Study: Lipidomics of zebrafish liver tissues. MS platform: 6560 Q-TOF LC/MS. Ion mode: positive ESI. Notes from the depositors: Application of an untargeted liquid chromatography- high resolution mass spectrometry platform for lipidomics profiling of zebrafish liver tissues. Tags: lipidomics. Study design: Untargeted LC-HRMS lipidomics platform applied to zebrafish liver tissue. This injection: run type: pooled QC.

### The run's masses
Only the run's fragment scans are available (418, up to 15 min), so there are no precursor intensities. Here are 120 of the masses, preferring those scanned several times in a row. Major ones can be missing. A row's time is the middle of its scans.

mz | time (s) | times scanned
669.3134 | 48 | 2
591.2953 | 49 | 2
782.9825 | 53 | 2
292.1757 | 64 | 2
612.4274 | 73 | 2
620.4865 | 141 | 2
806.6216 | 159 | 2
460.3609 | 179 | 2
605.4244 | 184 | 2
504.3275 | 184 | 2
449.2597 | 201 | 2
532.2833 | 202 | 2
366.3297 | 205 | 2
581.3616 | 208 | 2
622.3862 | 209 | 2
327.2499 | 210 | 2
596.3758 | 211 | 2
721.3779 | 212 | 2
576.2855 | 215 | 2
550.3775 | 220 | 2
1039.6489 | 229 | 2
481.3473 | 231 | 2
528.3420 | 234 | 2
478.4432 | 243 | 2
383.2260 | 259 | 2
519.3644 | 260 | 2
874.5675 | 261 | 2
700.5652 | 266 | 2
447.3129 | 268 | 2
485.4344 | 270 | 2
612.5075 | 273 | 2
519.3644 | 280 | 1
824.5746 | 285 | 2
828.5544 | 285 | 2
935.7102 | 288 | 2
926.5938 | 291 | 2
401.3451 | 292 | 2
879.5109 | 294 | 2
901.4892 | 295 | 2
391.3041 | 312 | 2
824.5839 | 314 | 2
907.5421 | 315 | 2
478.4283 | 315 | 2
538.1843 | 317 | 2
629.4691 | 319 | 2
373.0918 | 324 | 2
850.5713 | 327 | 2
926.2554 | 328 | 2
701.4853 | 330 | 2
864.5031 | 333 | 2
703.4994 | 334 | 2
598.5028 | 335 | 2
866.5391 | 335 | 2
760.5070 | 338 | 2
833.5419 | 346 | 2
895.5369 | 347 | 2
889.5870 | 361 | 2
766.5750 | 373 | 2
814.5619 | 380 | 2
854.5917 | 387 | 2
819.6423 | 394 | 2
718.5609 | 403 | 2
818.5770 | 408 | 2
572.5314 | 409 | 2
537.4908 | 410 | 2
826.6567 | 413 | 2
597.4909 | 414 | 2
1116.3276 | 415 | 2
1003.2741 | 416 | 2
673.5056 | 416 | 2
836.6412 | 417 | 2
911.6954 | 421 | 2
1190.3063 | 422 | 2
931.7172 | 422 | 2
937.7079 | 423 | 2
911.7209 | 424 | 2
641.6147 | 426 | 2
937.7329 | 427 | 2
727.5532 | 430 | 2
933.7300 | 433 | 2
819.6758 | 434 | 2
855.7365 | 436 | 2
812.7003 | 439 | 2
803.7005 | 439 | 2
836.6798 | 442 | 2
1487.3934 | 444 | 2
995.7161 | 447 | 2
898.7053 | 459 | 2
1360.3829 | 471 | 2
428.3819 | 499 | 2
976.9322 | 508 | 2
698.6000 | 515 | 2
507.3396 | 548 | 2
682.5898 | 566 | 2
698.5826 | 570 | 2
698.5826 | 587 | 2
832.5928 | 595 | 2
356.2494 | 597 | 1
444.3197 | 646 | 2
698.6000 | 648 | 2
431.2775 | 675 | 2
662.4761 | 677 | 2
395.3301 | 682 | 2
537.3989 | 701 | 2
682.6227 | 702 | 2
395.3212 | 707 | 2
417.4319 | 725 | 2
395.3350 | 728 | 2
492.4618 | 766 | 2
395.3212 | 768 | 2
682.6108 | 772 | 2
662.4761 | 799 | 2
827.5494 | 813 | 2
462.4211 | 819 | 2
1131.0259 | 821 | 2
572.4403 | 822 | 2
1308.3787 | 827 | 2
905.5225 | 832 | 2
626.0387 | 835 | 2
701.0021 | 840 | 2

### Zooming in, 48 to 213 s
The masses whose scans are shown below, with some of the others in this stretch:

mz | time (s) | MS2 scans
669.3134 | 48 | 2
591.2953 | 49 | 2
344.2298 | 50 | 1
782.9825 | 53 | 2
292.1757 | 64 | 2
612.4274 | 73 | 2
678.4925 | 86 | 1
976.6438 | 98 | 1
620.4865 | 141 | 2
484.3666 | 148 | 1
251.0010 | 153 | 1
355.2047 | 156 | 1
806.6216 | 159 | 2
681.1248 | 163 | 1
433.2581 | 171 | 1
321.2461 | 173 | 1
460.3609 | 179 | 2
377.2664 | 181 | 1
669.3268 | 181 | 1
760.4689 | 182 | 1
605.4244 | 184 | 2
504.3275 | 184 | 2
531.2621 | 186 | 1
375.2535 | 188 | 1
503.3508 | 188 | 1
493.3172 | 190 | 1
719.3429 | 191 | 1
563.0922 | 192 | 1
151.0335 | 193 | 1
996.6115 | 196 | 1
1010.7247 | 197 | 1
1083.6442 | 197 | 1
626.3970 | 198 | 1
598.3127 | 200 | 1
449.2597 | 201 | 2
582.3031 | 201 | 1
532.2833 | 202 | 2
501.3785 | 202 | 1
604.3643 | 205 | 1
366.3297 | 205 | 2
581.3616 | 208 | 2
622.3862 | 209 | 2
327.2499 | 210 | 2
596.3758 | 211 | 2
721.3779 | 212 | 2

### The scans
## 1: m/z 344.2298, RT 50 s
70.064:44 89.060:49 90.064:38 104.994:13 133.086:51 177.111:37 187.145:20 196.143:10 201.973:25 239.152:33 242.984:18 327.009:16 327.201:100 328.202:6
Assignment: Tentative composition C14H34NO8+.
Annotated peaks: 89.060 C4H9O2+; 133.086 C6H13O3+; 177.111 C8H17O4+; 239.152 C13H21NO3+•; 327.201 C14H31O8+ loss of NH3

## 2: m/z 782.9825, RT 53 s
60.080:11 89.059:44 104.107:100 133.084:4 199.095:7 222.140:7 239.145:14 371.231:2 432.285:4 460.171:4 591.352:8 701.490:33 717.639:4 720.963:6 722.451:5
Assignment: Small ions: 104.107 C5H14NO+, 89.059 C4H9O2+, 60.080 C3H10N+. Often a marker: 104.107 (choline), 89.059 (polyethylene glycol unit); isomers are possible.

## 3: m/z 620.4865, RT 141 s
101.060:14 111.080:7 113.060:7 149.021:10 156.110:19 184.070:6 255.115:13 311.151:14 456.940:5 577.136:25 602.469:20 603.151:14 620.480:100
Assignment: Losses from the precursor: H2O to 602.469. Small ions: 101.060 C5H9O2+.

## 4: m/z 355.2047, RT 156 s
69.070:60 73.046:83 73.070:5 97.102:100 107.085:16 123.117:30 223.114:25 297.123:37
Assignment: Tentative composition C21H27N2O3+.
Annotated peaks: 69.070 C5H9+; 97.102 C7H13+; 107.085 C8H11+; 123.117 C9H15+; 297.123 C17H17N2O3+ loss of C4H10

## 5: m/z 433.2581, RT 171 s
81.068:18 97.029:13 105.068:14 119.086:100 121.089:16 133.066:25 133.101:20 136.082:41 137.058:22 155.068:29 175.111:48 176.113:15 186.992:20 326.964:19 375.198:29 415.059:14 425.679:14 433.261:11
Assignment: Small ions: 133.101 C10H13+, 119.086 C9H11+, 97.029 C5H5O2+.

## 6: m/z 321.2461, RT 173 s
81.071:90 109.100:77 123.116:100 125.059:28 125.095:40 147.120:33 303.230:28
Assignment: The ion is C20H33O3+.
Annotated peaks: 81.071 C6H9+; 109.100 C8H13+; 123.116 C9H15+; 125.059 C7H9O2+; 125.095 C8H13O+; 303.230 C20H31O2+ loss of H2O

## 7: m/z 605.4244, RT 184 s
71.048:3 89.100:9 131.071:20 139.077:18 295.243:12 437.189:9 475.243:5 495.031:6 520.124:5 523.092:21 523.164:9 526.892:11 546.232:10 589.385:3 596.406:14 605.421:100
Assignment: Tentative composition C30H62NaO10+. Another ion of the same compound would help confirm this.

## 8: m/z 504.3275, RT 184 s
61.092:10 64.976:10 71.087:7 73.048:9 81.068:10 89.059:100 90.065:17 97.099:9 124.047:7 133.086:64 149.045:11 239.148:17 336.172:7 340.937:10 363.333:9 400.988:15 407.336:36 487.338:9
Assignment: Tentatively C12-alkyl-5-ethoxy-sulfate, CCCCCCCCCCCCOCCOCCOCCOCCOCCOS(=O)(=O)O or a related isomer (C22H46O9S, [M+NH4]+). A better scan would help confirm this.
Annotated peaks: 71.087 C5H11+; 89.059 C4H9O2+; 133.086 C6H13O3+; 149.045 C5H9O5+; 407.336 C22H47O6+ loss of H3NO3S

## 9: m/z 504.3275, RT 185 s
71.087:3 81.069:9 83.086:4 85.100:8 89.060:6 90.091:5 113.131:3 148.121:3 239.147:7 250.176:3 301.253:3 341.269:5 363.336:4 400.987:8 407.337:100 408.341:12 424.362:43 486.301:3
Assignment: Tentatively C12-alkyl-5-ethoxy-sulfate, CCCCCCCCCCCCOCCOCCOCCOCCOCCOS(=O)(=O)O or a related isomer (C22H46O9S, [M+NH4]+).
Annotated peaks: 81.069 C6H9+; 89.060 C4H9O2+; 341.269 C20H37O4+; 407.337 C22H47O6+ loss of H3NO3S

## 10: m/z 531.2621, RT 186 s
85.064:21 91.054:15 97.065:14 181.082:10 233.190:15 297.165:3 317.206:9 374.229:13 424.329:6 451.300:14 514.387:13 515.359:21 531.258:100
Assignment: Appears at about the same time as scan 8, and the two masses fit one molecule, C22H46O9S, as [M+NH4]+ there and [M+2Na-H]+ here. From this scan alone: Losses from the precursor: SO3 to 451.300. Small ions: 91.054 C7H7+. Often a marker: 91.054 (benzyl or tropylium); isomers are possible.

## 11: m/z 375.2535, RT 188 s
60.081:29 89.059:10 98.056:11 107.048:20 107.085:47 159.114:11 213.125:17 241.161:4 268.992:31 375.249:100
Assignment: Small ions: 107.085 C8H11+, 89.059 C4H9O2+, 60.081 C3H10N+. Often a marker: 89.059 (polyethylene glycol unit); isomers are possible.

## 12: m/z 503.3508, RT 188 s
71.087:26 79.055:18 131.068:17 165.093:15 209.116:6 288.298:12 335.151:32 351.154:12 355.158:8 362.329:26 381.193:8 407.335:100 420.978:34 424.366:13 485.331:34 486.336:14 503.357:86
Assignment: Losses from the precursor: C2H8NO4P to 362.329. Small ions: 79.055 C6H7+.

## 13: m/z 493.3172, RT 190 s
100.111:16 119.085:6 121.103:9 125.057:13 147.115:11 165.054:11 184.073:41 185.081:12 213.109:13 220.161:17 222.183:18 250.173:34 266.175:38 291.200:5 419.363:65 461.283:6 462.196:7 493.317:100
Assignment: Small ions: 119.085 C9H11+, 100.111 C6H14N+.

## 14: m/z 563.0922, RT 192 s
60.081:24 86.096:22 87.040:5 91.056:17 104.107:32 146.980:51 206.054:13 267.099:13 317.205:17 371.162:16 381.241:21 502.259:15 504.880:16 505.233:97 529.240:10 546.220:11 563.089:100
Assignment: Small ions: 104.107 C5H14NO+, 86.096 C5H12N+, 60.081 C3H10N+. Often a marker: 104.107 (choline), 86.096 (leucine or isoleucine immonium); isomers are possible.

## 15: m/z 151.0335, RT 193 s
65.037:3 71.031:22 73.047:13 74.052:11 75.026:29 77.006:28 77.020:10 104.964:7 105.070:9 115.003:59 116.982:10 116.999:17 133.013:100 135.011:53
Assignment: Not annotated.

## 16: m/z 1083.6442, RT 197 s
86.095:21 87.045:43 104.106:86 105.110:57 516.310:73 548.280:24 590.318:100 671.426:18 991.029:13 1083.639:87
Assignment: Tentative composition C56H97N2O14P2+. Another ion of the same compound would help confirm this.

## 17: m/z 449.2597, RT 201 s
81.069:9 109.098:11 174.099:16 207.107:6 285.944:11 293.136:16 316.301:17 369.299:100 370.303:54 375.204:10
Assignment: Tentative composition C20H42NaO7S+. Much of the strong signal is not assigned to this ion.

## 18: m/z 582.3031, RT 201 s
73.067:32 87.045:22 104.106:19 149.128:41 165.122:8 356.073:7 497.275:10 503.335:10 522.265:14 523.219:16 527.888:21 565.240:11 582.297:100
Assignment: Small ions: 149.128 C6H17N2O2+, 87.045 C4H7O2+.

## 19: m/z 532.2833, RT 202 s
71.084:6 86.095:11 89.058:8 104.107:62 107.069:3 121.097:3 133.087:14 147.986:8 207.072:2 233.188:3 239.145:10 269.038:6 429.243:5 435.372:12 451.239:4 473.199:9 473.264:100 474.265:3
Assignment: Small ions: 104.107 C5H14NO+, 86.095 C5H12N+. Often a marker: 104.107 (choline); isomers are possible.

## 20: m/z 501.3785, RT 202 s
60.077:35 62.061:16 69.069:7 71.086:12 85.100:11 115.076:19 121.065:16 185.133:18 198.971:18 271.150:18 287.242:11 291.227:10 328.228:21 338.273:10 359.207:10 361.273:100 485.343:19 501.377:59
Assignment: Tentative composition C26H54NaO7+. Another ion of the same compound would help confirm this.

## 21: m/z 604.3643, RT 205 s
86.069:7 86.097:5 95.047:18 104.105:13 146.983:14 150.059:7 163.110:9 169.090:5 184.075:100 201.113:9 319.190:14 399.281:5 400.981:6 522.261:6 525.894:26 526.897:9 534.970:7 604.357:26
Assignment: Probably PC 22:2;O2, C30H56NO10P, as [M+H-H2O]+.
Annotated peaks: 86.097 C5H12N+; 163.110 C11H15O+; 184.075 C12H10NO+; 201.113 C10H17O4+; 319.190 C19H27O4+; 604.357 C30H55NO9P+ precursor

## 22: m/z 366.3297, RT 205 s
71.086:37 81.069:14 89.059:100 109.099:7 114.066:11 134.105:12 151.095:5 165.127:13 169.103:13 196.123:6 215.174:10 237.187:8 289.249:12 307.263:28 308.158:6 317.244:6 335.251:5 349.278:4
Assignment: Small ions: 89.059 C4H9O2+, 71.086 C5H11+. Often a marker: 89.059 (polyethylene glycol unit); isomers are possible.

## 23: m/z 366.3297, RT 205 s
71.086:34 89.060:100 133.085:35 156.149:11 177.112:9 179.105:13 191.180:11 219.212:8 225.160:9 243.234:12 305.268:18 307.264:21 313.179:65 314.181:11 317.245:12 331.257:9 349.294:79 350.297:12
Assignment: Small ions: 156.149 C8H18N3+, 89.060 C4H9O2+, 71.086 C5H11+. Often a marker: 89.060 (polyethylene glycol unit); isomers are possible.

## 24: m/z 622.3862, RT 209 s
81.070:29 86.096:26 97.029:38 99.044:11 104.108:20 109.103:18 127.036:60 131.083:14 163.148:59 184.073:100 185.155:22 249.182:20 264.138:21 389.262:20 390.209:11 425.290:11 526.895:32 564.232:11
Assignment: Small ions: 163.148 C12H19+, 104.108 C5H14NO+, 86.096 C5H12N+, 81.070 C6H9+. Often a marker: 104.108 (choline); isomers are possible.

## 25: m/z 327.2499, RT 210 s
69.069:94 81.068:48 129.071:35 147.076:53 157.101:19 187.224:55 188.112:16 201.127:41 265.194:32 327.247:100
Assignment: Small ions: 69.069 C5H9+.

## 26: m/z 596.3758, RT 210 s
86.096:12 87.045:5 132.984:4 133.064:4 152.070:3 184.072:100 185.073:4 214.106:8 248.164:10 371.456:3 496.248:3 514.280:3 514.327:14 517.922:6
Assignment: Probably LPC 24:6, C32H54NO7P, as [M+H]+.
Annotated peaks: 86.096 C5H12N+; 87.045 C4H7O2+; 184.072 C5H15NO4P+; 214.106 C10H16NO4+; 248.164 C15H22NO2+; 514.327 C27H49NO6P+ loss of C5H6O

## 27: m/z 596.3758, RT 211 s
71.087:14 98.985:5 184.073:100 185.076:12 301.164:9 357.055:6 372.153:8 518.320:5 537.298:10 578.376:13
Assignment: Probably LPC 24:6, C32H54NO7P, as [M+H]+.
Annotated peaks: 184.073 C5H15NO4P+; 518.320 C26H49NO7P+ loss of C6H6; 537.298 C29H46O7P+ loss of C3H9N

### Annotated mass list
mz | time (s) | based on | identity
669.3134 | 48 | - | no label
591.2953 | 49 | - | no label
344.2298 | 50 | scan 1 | tentatively C14H34NO8+
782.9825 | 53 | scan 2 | no label
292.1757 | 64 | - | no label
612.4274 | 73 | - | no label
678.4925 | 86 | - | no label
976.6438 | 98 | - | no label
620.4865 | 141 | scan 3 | no label
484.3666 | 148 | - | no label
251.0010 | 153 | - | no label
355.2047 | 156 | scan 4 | tentatively C21H27N2O3+
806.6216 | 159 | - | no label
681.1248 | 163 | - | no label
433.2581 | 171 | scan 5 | no label
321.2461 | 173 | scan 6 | C20H33O3+
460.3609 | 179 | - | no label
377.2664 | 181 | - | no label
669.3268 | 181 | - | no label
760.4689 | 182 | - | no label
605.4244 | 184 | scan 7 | tentatively C30H62NaO10+
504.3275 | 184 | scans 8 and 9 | tentatively C12-alkyl-5-ethoxy-sulfate or an isomer, C22H46O9S [M+NH4]+, usually a lab contaminant
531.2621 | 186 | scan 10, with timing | probably [M+2Na-H]+ of the molecule that gives 504.3275 (tentatively C12-alkyl-5-ethoxy-sulfate or an isomer), usually a lab contaminant
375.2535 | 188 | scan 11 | no label
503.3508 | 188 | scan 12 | no label
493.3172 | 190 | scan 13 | no label
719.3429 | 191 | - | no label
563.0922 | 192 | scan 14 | no label
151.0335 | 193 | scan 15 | no label
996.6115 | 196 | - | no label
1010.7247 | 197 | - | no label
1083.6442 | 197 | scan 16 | tentatively C56H97N2O14P2+
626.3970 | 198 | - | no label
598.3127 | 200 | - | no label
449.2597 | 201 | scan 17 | tentatively C20H42NaO7S+ (the spectrum may be mixed)
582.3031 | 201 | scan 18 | no label
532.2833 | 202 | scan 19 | no label
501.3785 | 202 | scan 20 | tentatively C26H54NaO7+
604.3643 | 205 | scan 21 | likely PC 22:2;O2, C30H56NO10P [M+H-H2O]+
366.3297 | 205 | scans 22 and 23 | no label
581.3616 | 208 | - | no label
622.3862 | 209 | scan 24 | no label
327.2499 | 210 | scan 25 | no label
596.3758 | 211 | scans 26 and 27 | likely LPC 24:6, C32H54NO7P [M+H]+
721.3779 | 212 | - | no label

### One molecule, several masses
- At 184 s, 2 masses probably come from one molecule, tentatively C12-alkyl-5-ethoxy-sulfate or an isomer (C22H46O9S), usually a lab contaminant: 504.3275 [M+NH4]+ and 531.2621 [M+2Na-H]+.